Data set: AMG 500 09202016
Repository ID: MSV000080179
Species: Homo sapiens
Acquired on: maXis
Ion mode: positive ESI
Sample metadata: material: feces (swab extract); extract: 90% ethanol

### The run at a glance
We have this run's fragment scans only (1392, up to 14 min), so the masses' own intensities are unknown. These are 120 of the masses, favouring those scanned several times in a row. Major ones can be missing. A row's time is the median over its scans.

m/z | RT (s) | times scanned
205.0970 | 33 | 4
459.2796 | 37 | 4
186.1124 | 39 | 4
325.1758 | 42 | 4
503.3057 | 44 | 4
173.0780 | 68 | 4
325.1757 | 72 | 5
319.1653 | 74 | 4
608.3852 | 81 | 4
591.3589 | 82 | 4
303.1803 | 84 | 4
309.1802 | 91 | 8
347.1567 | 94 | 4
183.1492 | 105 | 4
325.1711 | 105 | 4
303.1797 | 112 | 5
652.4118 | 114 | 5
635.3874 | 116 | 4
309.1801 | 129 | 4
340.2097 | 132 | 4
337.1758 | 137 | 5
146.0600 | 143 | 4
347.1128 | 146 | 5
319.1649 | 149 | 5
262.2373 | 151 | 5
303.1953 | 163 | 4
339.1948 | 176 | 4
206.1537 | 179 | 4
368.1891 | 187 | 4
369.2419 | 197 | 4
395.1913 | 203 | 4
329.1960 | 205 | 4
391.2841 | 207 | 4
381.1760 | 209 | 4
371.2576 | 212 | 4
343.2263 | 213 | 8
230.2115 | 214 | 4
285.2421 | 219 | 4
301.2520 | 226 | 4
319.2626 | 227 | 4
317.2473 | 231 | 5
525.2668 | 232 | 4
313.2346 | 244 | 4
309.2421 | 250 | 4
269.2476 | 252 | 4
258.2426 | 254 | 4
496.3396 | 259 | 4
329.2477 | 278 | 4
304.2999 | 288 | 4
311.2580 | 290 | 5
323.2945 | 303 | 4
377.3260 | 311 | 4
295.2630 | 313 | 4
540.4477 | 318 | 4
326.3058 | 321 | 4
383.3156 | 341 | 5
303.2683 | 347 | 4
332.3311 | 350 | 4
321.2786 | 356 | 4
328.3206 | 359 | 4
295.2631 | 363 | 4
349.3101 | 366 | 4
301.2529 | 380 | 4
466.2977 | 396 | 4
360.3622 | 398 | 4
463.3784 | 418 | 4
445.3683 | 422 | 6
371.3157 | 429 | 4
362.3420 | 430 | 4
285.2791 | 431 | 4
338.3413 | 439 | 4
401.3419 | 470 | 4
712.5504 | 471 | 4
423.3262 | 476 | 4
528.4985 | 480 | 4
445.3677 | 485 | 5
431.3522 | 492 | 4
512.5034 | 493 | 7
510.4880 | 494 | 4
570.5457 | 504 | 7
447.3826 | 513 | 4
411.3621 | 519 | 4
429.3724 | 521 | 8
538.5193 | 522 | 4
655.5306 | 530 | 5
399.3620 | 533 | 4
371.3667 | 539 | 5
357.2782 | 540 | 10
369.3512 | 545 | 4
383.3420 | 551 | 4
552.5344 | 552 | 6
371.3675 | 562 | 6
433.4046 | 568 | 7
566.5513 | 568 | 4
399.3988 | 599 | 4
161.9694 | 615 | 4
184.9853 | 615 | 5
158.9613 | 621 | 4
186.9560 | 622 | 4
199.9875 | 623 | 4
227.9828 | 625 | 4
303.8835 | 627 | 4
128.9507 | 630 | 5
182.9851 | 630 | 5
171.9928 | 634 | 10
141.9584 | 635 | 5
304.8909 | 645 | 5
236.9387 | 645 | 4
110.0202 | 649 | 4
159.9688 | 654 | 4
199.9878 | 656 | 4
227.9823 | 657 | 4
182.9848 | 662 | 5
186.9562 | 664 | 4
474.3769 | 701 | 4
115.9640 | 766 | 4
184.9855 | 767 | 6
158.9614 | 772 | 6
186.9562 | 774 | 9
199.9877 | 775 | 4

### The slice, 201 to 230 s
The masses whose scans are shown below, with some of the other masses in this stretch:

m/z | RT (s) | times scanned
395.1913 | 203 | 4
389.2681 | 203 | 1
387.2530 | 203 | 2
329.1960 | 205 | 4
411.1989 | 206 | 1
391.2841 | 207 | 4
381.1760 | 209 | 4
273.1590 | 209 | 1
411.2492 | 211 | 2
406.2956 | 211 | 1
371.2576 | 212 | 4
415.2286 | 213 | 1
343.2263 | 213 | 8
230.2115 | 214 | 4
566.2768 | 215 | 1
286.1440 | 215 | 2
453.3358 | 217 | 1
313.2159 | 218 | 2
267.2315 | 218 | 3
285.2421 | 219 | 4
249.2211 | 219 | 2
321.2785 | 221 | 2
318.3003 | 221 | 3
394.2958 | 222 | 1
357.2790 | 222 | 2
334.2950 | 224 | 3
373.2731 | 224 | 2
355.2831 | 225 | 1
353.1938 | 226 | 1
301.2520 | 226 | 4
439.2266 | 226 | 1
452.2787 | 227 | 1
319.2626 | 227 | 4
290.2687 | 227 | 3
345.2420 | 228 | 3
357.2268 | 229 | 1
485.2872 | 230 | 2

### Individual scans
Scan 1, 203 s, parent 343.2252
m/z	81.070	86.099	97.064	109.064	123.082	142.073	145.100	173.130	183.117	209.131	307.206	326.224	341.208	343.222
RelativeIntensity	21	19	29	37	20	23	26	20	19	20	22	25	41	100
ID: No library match. Formula: undetermined. Small ions: 109.064 C7H9O+, 97.064 C6H9O+, 81.070 C6H9+.

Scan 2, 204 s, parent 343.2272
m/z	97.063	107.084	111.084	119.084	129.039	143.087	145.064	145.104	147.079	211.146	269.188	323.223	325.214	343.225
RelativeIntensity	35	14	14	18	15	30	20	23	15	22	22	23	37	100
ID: Ion formula probably C22H31O3+.

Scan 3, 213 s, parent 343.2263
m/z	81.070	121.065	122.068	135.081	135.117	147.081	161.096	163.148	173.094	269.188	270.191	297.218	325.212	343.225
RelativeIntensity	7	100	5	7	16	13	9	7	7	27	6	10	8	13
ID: Ion C22H31O3+, likely [M+H]+ of C22H30O3; structure open. This scan alone may not settle the call.
Possible structures for C22H30O3 [M+H]+ (probability): 0.06 CC(C=O)C1CCC2C3C(O)CC4=CC(=O)C=CC4(C)C3CCC12C | 0.05 CC(=O)COC1CCC2C3CCC4=CC(=O)C=CC4(C)C3CCC12C | 0.04 Endrisone, CC(=O)C1CCC2C3CC(C)C4=CC(=O)C=CC4(C)C3C(O)CC12C | 0.03 CC12C=CC(=O)C=C1CCC1C2CCC2(C)C(CCC(=O)O)CCC12 | 0.82 other
Annotated peaks: 81.070 = C6H9+ | 121.065 = C8H9O+ | 135.117 = C10H15+ | 161.096 = C11H13O+ (C11H18O2 lost) | 163.148 = C12H19+ (C10H12O3 lost) | 343.225 = C22H31O3+ (precursor)

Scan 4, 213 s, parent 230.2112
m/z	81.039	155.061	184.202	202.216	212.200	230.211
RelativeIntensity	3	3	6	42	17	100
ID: Ion C13H28NO2+, likely [M+H]+ of C13H27NO2; structure open. This scan alone may not settle the call.
Annotated peaks: 202.216 = C12H28NO+ (CO lost) | 230.211 = C13H28NO2+ (precursor)

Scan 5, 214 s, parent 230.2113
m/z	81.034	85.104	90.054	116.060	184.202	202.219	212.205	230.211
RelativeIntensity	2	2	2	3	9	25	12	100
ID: Ion formula C13H28NO2+; adduct and structure open. This scan alone may not settle the call.

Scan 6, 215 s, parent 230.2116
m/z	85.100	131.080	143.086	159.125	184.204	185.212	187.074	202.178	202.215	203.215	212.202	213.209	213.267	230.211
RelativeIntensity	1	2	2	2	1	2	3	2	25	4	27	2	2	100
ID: Ion formula C13H28NO2+; adduct and structure open. This scan alone may not settle the call.

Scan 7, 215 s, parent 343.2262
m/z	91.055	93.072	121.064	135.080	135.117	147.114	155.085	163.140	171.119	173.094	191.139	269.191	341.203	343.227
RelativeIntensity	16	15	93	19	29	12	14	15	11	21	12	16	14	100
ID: Ion C22H31O3+, likely [M+H]+ of C22H30O3; structure open.

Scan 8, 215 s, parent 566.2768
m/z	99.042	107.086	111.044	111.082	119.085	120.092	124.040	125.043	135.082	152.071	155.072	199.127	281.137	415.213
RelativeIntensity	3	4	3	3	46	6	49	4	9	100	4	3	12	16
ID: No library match. Formula: undetermined. Small ions: 152.071 C8H10NO2+, 119.085 C9H11+.

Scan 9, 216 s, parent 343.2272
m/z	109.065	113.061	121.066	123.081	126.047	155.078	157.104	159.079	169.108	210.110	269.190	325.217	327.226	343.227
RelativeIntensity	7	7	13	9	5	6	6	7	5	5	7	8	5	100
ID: Ion formula C22H31O3+; adduct and structure open. This scan alone may not settle the call.

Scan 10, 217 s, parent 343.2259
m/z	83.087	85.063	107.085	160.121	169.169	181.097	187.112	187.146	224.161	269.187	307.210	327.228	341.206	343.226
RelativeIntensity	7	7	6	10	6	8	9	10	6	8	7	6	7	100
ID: Ion formula probably C22H31O3+.

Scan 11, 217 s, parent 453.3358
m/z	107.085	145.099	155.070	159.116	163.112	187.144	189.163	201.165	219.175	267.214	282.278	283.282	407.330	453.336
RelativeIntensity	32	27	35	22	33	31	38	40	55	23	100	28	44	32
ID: Ion formula C30H45O3+; adduct and structure open.

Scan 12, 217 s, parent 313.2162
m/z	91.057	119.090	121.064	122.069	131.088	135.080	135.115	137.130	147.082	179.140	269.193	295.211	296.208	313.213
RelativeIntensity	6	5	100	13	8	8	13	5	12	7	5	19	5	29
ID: Ion formula C21H29O2+; adduct and structure open. This scan alone may not settle the call.

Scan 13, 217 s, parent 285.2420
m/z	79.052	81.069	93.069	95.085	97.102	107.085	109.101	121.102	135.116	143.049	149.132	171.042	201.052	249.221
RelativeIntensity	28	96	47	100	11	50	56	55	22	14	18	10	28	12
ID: Level 3: related to the [M+H-H2O]+ ion of Avocadene 1-acetate, C=CCCCCCCCCCCCC(O)CC(O)COC(C)=O, with -C2H2 (-26.0157 Da). Ion formula C17H33O3+. The link is tentative.
Annotated peaks: 81.069 = C6H9+ | 93.069 = C7H9+ | 95.085 = C7H11+ (C10H22O3 lost) | 97.102 = C7H13+ (C10H20O3 lost) | 107.085 = C8H11+ | 109.101 = C8H13+ (C9H20O3 lost) | 121.102 = C9H13+ | 135.116 = C10H15+ | 149.132 = C11H17+

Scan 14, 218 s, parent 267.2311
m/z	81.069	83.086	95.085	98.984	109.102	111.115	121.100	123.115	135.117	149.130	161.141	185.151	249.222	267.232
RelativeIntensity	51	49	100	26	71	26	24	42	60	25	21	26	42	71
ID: Ion formula probably C17H31O2+. Another ion of the same compound would help confirm this.

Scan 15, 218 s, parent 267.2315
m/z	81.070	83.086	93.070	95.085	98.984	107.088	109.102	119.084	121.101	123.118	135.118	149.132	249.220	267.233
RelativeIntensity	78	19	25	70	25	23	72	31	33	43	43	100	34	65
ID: Ion formula C17H31O2+; adduct and structure open. Another ion of the same compound would help confirm this.
Annotated peaks: 81.070 = C6H9+ (C11H22O2 lost) | 83.086 = C6H11+ (C11H20O2 lost) | 93.070 = C7H9+ (C10H22O2 lost) | 95.085 = C7H11+ (C10H20O2 lost) | 109.102 = C8H13+ (C9H18O2 lost) | 121.101 = C9H13+ (C8H18O2 lost) | 149.132 = C11H17+ (C6H14O2 lost) | 249.220 = C17H29O+ (H2O lost) | 267.233 = C17H31O2+ (precursor)

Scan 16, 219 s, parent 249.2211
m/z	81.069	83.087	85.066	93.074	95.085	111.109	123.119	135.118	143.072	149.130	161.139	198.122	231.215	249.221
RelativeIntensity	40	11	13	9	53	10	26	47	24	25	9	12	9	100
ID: Ion formula C17H29O+; adduct and structure open.

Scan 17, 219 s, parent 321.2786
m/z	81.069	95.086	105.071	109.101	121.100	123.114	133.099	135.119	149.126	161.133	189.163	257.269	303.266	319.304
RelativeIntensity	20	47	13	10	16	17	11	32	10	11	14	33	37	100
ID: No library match. Formula: undetermined. Small ions: 109.101 C8H13+, 95.086 C7H11+, 81.069 C6H9+.

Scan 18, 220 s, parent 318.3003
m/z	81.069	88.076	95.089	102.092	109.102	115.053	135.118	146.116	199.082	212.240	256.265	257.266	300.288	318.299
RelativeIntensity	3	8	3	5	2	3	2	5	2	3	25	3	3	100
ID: Ion formula probably C18H40NO3+.

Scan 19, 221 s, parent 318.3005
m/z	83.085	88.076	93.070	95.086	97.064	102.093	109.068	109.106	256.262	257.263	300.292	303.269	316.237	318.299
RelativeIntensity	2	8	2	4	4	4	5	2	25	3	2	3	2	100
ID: Ion formula probably C18H40NO3+.
Annotated peaks: 83.085 = C6H11+ | 88.076 = C4H10NO+ | 93.070 = C7H9+ | 95.086 = C7H11+ | 97.064 = C6H9O+ | 256.262 = C16H34NO+ (C2H6O2 lost) | 318.299 = C18H40NO3+ (precursor)

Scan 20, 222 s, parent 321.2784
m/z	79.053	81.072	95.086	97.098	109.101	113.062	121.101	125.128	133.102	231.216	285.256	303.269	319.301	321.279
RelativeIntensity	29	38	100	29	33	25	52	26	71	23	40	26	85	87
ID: [M+H]+ of C21H36O2; best candidate, uncertain: pregnanediol, CC(O)C1CCC2C3CCC4CC(O)CCC4(C)C3CCC12C.

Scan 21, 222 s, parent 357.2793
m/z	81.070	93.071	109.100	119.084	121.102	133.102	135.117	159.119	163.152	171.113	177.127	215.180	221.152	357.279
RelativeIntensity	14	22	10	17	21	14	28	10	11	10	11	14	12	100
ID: Ion formula C24H37O2+; adduct and structure open.

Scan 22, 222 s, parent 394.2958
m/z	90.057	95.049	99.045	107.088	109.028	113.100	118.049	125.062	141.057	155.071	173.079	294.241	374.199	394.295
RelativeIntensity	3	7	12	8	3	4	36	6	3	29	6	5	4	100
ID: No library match. Formula: undetermined. Small ions: 118.049 C4H8NO3+, 95.049 C6H7O+.

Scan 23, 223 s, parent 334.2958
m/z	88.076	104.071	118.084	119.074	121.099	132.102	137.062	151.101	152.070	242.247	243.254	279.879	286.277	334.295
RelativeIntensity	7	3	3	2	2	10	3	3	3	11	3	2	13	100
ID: Ion formula probably C18H40NO4+. This scan alone may not settle the call.

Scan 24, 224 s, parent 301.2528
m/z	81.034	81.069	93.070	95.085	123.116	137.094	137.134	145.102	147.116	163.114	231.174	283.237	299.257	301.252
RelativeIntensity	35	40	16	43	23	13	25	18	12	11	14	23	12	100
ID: Ion formula probably C21H33O+.

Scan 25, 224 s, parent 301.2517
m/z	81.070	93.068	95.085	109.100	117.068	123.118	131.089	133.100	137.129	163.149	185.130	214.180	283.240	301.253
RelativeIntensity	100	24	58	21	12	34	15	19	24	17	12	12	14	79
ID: Ion formula C21H33O+; adduct and structure open.

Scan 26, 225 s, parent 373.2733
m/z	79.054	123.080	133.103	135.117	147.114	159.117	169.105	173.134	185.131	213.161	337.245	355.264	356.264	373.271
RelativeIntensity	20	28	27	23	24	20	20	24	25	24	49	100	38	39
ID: Ion formula C24H37O3+; adduct and structure open.

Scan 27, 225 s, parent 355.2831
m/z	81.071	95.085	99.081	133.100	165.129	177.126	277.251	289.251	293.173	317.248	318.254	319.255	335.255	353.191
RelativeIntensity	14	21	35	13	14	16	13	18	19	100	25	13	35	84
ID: Ion formula probably C21H39O4+.

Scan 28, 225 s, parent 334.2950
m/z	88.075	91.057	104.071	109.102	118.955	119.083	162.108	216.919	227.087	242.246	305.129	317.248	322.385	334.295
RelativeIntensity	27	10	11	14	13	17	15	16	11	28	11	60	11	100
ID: Ion formula probably C18H40NO4+. This scan alone may not settle the call.

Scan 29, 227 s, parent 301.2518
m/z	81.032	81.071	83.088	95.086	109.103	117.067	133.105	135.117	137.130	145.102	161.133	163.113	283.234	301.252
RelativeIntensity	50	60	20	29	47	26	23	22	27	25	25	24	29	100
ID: Ion formula probably C21H33O+.

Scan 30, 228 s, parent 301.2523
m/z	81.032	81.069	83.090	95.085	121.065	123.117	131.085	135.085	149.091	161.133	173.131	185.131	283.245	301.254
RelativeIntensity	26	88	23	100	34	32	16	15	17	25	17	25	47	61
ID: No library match. Formula: undetermined. Small ions: 131.085 C10H11+, 123.117 C9H15+, 121.065 C8H9O+, 95.085 C7H11+.

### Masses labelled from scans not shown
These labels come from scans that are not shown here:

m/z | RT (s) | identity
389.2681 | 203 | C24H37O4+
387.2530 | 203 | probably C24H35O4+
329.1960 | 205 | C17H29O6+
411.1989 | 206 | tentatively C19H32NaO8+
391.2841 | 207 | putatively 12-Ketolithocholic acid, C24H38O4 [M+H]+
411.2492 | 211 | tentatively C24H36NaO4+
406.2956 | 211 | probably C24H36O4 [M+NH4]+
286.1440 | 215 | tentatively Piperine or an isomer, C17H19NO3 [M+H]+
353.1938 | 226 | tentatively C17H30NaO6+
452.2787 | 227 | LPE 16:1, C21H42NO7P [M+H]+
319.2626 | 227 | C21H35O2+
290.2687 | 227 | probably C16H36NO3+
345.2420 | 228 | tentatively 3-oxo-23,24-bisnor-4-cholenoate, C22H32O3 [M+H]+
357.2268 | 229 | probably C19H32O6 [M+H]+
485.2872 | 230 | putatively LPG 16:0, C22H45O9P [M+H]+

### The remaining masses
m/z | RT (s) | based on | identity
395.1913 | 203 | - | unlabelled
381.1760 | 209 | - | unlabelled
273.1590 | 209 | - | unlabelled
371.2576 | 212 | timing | probably [M+H-H2O]+ of the molecule that gives 406.2956 (C24H36O4)
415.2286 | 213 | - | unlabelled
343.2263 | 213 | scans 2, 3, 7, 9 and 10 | probably C22H30O3 [M+H]+
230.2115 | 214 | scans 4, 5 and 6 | probably C13H27NO2 [M+H]+
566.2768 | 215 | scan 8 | unlabelled
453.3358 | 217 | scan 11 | probably C30H45O3+
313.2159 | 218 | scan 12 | probably C21H29O2+
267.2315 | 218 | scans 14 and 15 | tentatively C17H31O2+
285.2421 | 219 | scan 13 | C17H33O3+
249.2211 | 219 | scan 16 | probably C17H29O+
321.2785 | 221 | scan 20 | tentatively pregnanediol, C21H36O2 [M+H]+
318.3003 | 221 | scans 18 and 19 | tentatively C18H40NO3+
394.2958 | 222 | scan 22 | unlabelled
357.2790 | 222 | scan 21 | probably C24H37O2+
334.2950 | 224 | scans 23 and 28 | tentatively C18H40NO4+
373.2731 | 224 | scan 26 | probably C24H37O3+
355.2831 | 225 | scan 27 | tentatively C21H39O4+
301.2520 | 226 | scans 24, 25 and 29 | tentatively C21H33O+
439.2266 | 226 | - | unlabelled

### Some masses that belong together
- At 211 s, 2 masses probably come from one molecule, C24H36O4: 406.2956 [M+NH4]+ and 371.2576 [M+H-H2O]+.